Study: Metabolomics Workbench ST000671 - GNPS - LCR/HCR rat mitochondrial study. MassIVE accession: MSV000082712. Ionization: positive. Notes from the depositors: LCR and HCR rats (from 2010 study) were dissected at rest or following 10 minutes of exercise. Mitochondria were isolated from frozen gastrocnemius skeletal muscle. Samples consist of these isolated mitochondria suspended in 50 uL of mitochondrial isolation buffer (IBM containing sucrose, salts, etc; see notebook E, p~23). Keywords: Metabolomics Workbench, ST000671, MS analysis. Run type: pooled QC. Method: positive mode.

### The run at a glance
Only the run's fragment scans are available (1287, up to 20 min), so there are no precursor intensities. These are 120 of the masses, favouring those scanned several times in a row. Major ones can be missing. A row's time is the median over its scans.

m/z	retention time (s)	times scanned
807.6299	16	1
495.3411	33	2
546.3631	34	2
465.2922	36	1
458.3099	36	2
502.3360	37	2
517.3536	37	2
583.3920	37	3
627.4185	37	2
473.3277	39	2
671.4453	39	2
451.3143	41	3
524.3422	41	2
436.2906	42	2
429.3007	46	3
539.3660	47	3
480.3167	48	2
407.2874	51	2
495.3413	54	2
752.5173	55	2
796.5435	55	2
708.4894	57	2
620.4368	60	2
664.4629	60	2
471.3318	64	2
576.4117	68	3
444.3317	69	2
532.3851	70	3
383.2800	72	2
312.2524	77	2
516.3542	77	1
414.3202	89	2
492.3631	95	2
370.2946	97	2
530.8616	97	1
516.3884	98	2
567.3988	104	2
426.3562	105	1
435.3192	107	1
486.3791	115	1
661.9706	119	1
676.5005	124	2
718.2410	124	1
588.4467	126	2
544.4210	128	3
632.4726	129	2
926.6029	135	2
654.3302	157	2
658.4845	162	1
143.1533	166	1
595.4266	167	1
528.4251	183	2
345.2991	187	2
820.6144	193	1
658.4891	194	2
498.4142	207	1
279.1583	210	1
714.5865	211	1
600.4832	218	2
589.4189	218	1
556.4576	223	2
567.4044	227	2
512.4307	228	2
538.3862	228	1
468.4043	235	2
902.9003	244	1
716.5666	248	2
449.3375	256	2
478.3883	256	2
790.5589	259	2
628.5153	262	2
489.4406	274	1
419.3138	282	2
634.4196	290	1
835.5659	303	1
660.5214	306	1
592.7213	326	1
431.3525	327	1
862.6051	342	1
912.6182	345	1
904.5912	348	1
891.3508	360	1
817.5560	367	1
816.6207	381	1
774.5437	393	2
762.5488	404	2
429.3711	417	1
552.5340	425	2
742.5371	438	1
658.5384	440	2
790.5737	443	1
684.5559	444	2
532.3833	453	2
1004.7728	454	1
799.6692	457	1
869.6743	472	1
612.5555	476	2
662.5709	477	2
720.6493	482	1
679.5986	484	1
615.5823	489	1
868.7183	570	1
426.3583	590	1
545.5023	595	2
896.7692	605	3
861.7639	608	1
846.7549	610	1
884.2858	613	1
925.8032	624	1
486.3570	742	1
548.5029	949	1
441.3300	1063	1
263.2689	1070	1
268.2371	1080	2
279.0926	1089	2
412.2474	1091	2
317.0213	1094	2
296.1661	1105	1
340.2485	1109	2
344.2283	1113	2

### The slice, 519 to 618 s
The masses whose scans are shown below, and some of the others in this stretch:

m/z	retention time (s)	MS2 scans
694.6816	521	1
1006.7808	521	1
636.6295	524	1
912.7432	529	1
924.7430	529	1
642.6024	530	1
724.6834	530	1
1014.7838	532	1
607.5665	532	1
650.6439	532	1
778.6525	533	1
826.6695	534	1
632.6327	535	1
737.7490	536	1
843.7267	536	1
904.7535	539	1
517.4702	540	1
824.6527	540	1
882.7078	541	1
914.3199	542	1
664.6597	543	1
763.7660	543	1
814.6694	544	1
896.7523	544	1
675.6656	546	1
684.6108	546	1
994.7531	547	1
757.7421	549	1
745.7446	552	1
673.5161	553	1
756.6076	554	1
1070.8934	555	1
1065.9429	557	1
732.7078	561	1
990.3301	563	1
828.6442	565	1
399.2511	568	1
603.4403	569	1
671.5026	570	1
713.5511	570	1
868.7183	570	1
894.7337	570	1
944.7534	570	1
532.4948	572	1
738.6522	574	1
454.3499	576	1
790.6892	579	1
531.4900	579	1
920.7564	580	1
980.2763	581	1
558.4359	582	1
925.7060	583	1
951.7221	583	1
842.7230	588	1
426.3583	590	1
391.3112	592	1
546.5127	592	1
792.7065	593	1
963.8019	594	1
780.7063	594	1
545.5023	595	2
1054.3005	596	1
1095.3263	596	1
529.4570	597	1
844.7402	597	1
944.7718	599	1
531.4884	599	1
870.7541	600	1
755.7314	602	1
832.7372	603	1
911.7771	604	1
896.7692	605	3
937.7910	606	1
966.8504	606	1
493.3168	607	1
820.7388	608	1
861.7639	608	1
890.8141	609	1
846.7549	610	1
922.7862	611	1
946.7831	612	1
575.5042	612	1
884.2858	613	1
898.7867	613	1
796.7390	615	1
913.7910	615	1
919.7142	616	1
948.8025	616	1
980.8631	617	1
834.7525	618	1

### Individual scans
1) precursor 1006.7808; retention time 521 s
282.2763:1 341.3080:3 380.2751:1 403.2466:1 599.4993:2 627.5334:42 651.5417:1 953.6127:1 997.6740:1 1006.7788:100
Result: Ion formula probably C59H109NO9P+.
Annotated peaks:
627.5334 = C41H71O4+
1006.7788 = precursor

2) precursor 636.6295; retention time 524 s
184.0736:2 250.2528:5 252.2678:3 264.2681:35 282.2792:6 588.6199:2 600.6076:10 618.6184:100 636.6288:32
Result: Lipid: Cer 18:1;O2/23:0 (C41H81NO3, [M+H]+). Double-bond positions are not determined.
Annotated peaks:
250.2528 = C17H32N+
264.2681 = C18H34N+
282.2792 = C18H36NO+
600.6076 = C41H78NO+ (2 H2O lost)
618.6184 = C41H80NO2+ (H2O lost)
636.6288 = precursor

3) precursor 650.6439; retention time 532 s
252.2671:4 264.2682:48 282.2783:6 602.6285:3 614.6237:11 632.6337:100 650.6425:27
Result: ceramide; Cer 18:1;O2/24:0; C42H83NO3; [M+H]+. Double-bond positions are not determined.
Annotated peaks:
264.2682 = C18H34N+
282.2783 = C18H36NO+
614.6237 = C42H80NO+ (2 H2O lost)
632.6337 = C42H82NO2+ (H2O lost)
650.6425 = precursor

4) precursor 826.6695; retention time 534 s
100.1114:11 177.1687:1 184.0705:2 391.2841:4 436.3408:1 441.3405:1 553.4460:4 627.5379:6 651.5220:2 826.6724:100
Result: Fragments with one fitting formula: 100.1114 C6H14N+.

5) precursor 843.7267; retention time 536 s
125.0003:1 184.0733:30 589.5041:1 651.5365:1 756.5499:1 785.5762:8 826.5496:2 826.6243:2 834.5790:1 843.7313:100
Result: Lipid: SM 44:1;O2 (C49H99N2O6P, [M+H]+). Only the total of carbons and double bonds is known.
Annotated peaks:
125.0003 = C2H6O4P+
184.0733 = C5H15NO4P+
843.7313 = precursor

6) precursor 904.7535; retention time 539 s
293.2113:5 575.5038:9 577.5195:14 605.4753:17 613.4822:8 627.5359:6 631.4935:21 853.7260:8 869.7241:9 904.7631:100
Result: Ion formula probably C55H102NO8+.
Annotated peaks:
293.2113 = C18H29O3+
575.5038 = C37H67O4+
577.5195 = C37H69O4+
605.4753 = C37H65O6+
627.5359 = C41H71O4+
631.4935 = C39H67O6+
869.7241 = C55H97O7+ (H2O + NH3 lost)
904.7631 = precursor

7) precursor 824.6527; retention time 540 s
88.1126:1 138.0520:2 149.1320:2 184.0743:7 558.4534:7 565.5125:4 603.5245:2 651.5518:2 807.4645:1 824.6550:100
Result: ether phosphatidylcholine; PC O-40:4; C48H90NO7P; [M+H]+.
Annotated peaks:
88.1126 = C5H14N+
149.1320 = C11H17+
184.0743 = C5H15NO4P+
558.4534 = C35H60NO4+
651.5518 = C40H76O4P+
824.6550 = precursor

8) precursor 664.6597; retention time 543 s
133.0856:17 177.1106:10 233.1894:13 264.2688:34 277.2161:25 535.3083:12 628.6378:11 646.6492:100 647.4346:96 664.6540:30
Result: ceramide; Cer 18:1;O2/25:0; C43H85NO3; [M+H]+.
Annotated peaks:
233.1894 = C16H25O+
264.2688 = C18H34N+
277.2161 = C18H29O2+
628.6378 = C43H82NO+ (2 H2O lost)
646.6492 = C43H84NO2+ (H2O lost)
664.6540 = precursor

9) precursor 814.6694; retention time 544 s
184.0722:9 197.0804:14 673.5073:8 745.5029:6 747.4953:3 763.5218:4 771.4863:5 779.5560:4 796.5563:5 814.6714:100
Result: The ion is best explained as C47H93NO7P+.
Annotated peaks:
197.0804 = C10H13O4+
814.6714 = precursor

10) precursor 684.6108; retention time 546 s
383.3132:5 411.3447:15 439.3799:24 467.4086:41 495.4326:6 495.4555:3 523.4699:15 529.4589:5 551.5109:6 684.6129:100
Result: Level 3: TG 38:0 | C41H78O6 | [M+NH4]+.
Annotated peaks:
411.3447 = C25H47O4+
439.3799 = C27H51O4+
467.4086 = C29H55O4+
523.4699 = C33H63O4+
684.6129 = precursor

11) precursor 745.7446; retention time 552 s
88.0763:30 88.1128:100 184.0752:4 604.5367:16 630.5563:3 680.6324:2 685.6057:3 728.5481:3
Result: Fragments with one fitting formula: 88.1128 C5H14N+, 88.0763 C4H10NO+.

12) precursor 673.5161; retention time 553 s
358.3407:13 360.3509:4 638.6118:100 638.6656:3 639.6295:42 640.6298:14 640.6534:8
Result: Reads as inorganic or metal-containing ion.

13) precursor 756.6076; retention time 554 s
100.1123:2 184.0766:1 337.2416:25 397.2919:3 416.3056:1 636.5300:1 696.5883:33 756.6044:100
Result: Precursor loses C2H4O2 to 696.5883. Fragments with one fitting formula: 100.1123 C6H14N+.

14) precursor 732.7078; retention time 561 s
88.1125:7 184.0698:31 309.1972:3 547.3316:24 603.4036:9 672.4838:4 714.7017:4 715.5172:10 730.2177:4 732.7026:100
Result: Precursor loses H2O to 714.7017. Fragments with one fitting formula: 88.1125 C5H14N+.

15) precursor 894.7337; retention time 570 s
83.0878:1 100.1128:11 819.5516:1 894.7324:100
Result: Ion formula probably C57H98NO6+. The selected precursor is its M+2 isotope peak.

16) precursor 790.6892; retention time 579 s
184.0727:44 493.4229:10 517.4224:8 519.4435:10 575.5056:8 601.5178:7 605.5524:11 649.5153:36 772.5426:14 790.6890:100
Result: Lipid: TG 46:3 (C49H88O6, [M+NH4]+).
Annotated peaks:
493.4229 = C31H57O4+
517.4224 = C33H57O4+
519.4435 = C33H59O4+
575.5056 = C37H67O4+
601.5178 = C39H69O4+
605.5524 = C39H73O4+
790.6890 = precursor

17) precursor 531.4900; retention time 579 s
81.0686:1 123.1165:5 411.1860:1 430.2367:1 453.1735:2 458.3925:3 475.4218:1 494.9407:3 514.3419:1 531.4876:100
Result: Fragments with one fitting formula: 123.1165 C9H15+.

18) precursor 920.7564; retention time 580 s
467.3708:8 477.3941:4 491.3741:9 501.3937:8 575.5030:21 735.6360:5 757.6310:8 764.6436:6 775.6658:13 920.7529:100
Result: Ion formula probably C59H100NO6+. The selected precursor is its M+2 isotope peak.

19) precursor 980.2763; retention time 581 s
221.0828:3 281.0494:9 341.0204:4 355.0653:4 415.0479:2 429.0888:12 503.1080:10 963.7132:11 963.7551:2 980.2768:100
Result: Reads as siloxane background ion. This scan alone may not settle the call.

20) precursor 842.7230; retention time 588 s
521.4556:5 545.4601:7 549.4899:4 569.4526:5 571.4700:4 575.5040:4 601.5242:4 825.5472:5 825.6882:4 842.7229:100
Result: Ion formula C53H96NO6+; adduct and structure open. Likely class: Glycerolipids.
Annotated peaks:
521.4556 = C33H61O4+
545.4601 = C35H61O4+
549.4899 = C35H65O4+
571.4700 = C37H63O4+
575.5040 = C37H67O4+
842.7229 = precursor

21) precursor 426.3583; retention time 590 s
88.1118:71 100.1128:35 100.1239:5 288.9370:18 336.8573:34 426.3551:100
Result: Ion formula probably C25H48NO4+. This scan alone may not settle the call.
Annotated peaks:
88.1118 = C5H14N+
100.1128 = C6H14N+
426.3551 = precursor

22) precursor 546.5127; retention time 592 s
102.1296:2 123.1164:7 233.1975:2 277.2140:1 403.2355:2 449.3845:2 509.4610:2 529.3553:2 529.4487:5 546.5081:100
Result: Fragments with one fitting formula: 123.1164 C9H15+.

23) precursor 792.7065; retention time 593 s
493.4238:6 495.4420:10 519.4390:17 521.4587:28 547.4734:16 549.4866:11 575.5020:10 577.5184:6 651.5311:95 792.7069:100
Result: Lipid: TG 46:2 (C49H90O6, [M+NH4]+).
Annotated peaks:
493.4238 = C31H57O4+
495.4420 = C31H59O4+
519.4390 = C33H59O4+
521.4587 = C33H61O4+
547.4734 = C35H63O4+
549.4866 = C35H65O4+
575.5020 = C37H67O4+
577.5184 = C37H69O4+
792.7069 = precursor

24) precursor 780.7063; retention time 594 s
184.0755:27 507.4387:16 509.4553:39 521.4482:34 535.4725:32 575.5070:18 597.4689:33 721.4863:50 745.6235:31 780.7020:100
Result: The ion is best explained as C48H94NO6+.
Annotated peaks:
184.0755 = C12H10NO+
507.4387 = C32H59O4+
509.4553 = C32H61O4+
535.4725 = C34H63O4+
780.7020 = precursor

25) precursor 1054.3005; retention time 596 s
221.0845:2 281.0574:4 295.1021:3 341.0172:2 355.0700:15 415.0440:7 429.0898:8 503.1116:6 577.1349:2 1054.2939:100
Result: Reads as siloxane background ion.

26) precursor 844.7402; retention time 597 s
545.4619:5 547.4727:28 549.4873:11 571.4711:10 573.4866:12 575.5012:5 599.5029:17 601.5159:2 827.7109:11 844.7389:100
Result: triacylglycerol; TG 50:4; C53H94O6; [M+NH4]+.
Annotated peaks:
547.4727 = C35H63O4+
549.4873 = C35H65O4+
571.4711 = C37H63O4+
573.4866 = C37H65O4+
575.5012 = C37H67O4+
599.5029 = C39H67O4+
601.5159 = C39H69O4+
827.7109 = C53H95O6+ (NH3 lost)
844.7389 = precursor

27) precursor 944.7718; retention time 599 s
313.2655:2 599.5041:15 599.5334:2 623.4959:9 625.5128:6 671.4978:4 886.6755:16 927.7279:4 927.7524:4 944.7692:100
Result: Ion formula C61H102NO6+; adduct and structure open.

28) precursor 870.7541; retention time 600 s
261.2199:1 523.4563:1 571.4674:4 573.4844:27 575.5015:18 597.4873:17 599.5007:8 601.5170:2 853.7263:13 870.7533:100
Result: triacylglycerol; TG 52:5; C55H96O6; [M+NH4]+.
Annotated peaks:
261.2199 = C18H29O+
575.5015 = C37H67O4+
597.4873 = C39H65O4+
599.5007 = C39H67O4+
601.5170 = C39H69O4+
853.7263 = C55H97O6+ (NH3 lost)
870.7533 = precursor

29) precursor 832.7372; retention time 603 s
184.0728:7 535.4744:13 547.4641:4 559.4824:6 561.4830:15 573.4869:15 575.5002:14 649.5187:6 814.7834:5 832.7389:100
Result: The ion is best explained as C52H98NO6+.
Annotated peaks:
535.4744 = C34H63O4+
573.4869 = C37H65O4+
832.7389 = precursor

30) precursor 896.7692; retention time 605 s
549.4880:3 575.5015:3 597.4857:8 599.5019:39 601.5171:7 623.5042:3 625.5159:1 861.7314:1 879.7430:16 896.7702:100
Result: Lipid: TG 54:6 (C57H98O6, [M+NH4]+). Sum composition; the individual chains are not resolved.
Annotated peaks:
549.4880 = C35H65O4+
575.5015 = C37H67O4+
597.4857 = C39H65O4+
599.5019 = C39H67O4+
601.5171 = C39H69O4+
623.5042 = C41H67O4+
879.7430 = C57H99O6+ (NH3 lost)
896.7702 = precursor

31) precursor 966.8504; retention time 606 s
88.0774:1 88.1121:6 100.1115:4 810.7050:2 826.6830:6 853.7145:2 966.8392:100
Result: Fragments with one fitting formula: 100.1115 C6H14N+, 88.1121 C5H14N+.

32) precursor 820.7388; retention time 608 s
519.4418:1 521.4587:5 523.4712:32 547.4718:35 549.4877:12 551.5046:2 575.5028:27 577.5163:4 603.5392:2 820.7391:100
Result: Level 3: TG 48:2 | C51H94O6 | [M+NH4]+. Sum composition; the individual chains are not resolved.
Annotated peaks:
521.4587 = C33H61O4+
523.4712 = C33H63O4+
547.4718 = C35H63O4+
549.4877 = C35H65O4+
551.5046 = C35H67O4+
575.5028 = C37H67O4+
577.5163 = C37H69O4+
820.7391 = precursor

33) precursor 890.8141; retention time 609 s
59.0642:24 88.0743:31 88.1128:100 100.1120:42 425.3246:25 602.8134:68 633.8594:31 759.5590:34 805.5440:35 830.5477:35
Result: Ion formula probably C56H108NO6+.

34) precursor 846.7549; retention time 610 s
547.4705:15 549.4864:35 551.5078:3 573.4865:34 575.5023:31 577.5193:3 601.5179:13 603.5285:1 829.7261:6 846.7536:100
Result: triacylglycerol; TG 50:3; C53H96O6; [M+NH4]+. Only the total of carbons and double bonds is known.
Annotated peaks:
547.4705 = C35H63O4+
549.4864 = C35H65O4+
573.4865 = C37H65O4+
575.5023 = C37H67O4+
577.5193 = C37H69O4+
601.5179 = C39H69O4+
829.7261 = C53H97O6+ (NH3 lost)
846.7536 = precursor

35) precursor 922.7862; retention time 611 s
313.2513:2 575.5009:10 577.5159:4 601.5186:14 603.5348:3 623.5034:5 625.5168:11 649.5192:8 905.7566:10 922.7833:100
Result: triacylglycerol; TG 56:7; C59H100O6; [M+NH4]+. Sum composition; the individual chains are not resolved.
Annotated peaks:
313.2513 = C22H33O+
575.5009 = C37H67O4+
577.5159 = C37H69O4+
601.5186 = C39H69O4+
603.5348 = C39H71O4+
623.5034 = C41H67O4+
625.5168 = C41H69O4+
649.5192 = C43H69O4+
905.7566 = C59H101O6+ (NH3 lost)
922.7833 = precursor

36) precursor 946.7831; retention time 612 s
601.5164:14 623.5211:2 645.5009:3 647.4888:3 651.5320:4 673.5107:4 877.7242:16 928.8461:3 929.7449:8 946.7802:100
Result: Ion formula C61H104NO6+; adduct and structure open.
Annotated peaks:
601.5164 = C39H69O4+
645.5009 = C39H67NO6+•
647.4888 = C42H65NO4+•
651.5320 = C43H71O4+
673.5107 = C44H67NO4+•
877.7242 = C57H97O6+ (C4H7N lost)
946.7802 = precursor

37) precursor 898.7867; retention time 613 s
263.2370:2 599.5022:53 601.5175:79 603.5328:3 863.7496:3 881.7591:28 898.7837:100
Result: triacylglycerol; TG 54:5; C57H100O6; [M+NH4]+.
Annotated peaks:
599.5022 = C39H67O4+
601.5175 = C39H69O4+
603.5328 = C39H71O4+
881.7591 = C57H101O6+ (NH3 lost)
898.7837 = precursor

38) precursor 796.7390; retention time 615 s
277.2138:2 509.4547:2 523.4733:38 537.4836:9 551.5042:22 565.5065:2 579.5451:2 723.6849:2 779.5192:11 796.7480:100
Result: Lipid: TG 46:0 (C49H94O6, [M+NH4]+). Only the total of carbons and double bonds is known.
Annotated peaks:
509.4547 = C32H61O4+
523.4733 = C33H63O4+
551.5042 = C35H67O4+
796.7480 = precursor

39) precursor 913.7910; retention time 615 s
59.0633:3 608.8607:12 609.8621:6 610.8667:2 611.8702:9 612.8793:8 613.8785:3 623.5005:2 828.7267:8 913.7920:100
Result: Ion formula probably C57H105N2O6+. Another ion of the same compound would help confirm this.

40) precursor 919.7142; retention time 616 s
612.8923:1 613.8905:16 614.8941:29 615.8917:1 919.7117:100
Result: Appears at about the same time as scan 37, and together they fit one molecule, C57H100O6, as [M+NH4]+ there and [M+K]+ here. So this ion is probably C57H100KO6+.

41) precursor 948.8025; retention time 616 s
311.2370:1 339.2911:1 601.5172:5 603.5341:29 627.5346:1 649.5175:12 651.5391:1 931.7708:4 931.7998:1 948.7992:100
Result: triacylglycerol; TG 58:8; C61H102O6; [M+NH4]+. Only the total of carbons and double bonds is known.
Annotated peaks:
311.2370 = C22H31O+
339.2911 = C21H39O3+
601.5172 = C39H69O4+
603.5341 = C39H71O4+
627.5346 = C41H71O4+
649.5175 = C43H69O4+
931.7708 = C61H103O6+ (NH3 lost)
948.7992 = precursor

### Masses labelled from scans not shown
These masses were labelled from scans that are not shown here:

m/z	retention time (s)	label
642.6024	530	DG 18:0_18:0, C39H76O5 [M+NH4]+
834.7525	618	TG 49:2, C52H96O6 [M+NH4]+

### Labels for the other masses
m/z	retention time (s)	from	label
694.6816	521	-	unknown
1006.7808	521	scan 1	tentatively C59H109NO9P+
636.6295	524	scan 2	Cer 18:1;O2/23:0, C41H81NO3 [M+H]+
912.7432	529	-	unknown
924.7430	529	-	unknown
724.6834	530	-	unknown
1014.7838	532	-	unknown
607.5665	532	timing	probably [M+H-H2O]+ of the molecule that gives 642.6024 (DG 18:0_18:0)
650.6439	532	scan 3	Cer 18:1;O2/24:0, C42H83NO3 [M+H]+
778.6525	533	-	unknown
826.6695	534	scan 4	unknown
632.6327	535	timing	probably [M+H-H2O]+ of the molecule that gives 650.6439 (Cer 18:1;O2/24:0)
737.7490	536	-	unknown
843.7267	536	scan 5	SM 44:1;O2, C49H99N2O6P [M+H]+
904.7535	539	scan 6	tentatively C55H102NO8+
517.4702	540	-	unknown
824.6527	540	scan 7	PC O-40:4, C48H90NO7P [M+H]+
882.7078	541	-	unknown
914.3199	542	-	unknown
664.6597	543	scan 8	Cer 18:1;O2/25:0, C43H85NO3 [M+H]+
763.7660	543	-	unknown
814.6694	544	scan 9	C47H93NO7P+
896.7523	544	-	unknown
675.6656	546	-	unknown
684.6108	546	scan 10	TG 38:0, C41H78O6 [M+NH4]+
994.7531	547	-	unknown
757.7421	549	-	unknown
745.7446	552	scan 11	unknown
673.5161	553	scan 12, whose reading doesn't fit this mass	unknown
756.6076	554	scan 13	unknown
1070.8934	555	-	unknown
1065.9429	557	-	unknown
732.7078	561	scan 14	unknown
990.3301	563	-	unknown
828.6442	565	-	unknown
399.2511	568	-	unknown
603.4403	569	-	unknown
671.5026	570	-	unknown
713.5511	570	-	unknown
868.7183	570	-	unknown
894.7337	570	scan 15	perhaps an isotope peak of C57H98NO6+
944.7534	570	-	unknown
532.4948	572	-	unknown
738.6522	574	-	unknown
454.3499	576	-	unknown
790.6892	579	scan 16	TG 46:3, C49H88O6 [M+NH4]+
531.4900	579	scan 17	unknown
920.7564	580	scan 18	perhaps an isotope peak of C59H100NO6+
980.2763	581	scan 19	probably a siloxane background ion
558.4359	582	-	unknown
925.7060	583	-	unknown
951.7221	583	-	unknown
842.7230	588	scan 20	C53H96NO6+
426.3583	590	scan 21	tentatively C25H48NO4+
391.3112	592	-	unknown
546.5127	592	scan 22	unknown
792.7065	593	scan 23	TG 46:2, C49H90O6 [M+NH4]+
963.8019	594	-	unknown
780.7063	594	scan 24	C48H94NO6+
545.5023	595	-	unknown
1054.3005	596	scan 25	probably a siloxane background ion
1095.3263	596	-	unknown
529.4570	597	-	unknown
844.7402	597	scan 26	TG 50:4, C53H94O6 [M+NH4]+
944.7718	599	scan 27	probably C61H102NO6+
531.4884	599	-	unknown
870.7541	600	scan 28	TG 52:5, C55H96O6 [M+NH4]+
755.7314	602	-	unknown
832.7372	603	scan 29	C52H98NO6+
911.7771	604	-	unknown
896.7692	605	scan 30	TG 54:6, C57H98O6 [M+NH4]+
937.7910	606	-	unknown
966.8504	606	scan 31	unknown
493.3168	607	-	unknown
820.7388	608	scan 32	TG 48:2, C51H94O6 [M+NH4]+
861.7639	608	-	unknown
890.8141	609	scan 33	tentatively C56H108NO6+
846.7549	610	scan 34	TG 50:3, C53H96O6 [M+NH4]+
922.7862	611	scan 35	TG 56:7, C59H100O6 [M+NH4]+
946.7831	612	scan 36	C61H104NO6+
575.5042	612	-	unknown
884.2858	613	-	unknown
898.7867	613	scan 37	TG 54:5, C57H100O6 [M+NH4]+
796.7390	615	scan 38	TG 46:0, C49H94O6 [M+NH4]+
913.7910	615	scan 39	tentatively C57H105N2O6+
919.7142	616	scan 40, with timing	probably [M+K]+ of the molecule that gives 898.7867 (TG 54:5)
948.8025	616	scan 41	TG 58:8, C61H102O6 [M+NH4]+
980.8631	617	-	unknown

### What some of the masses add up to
- At 530 s, 2 masses probably come from one molecule, DG 18:0_18:0 (C39H76O5): 642.6024 [M+NH4]+ and 607.5665 [M+H-H2O]+.
- At 532 s, 2 masses probably come from one molecule, Cer 18:1;O2/24:0 (C42H83NO3): 650.6439 [M+H]+ and 632.6327 [M+H-H2O]+.
- At 613 s, 2 masses probably come from one molecule, TG 54:5 (C57H100O6): 898.7867 [M+NH4]+ and 919.7142 [M+K]+.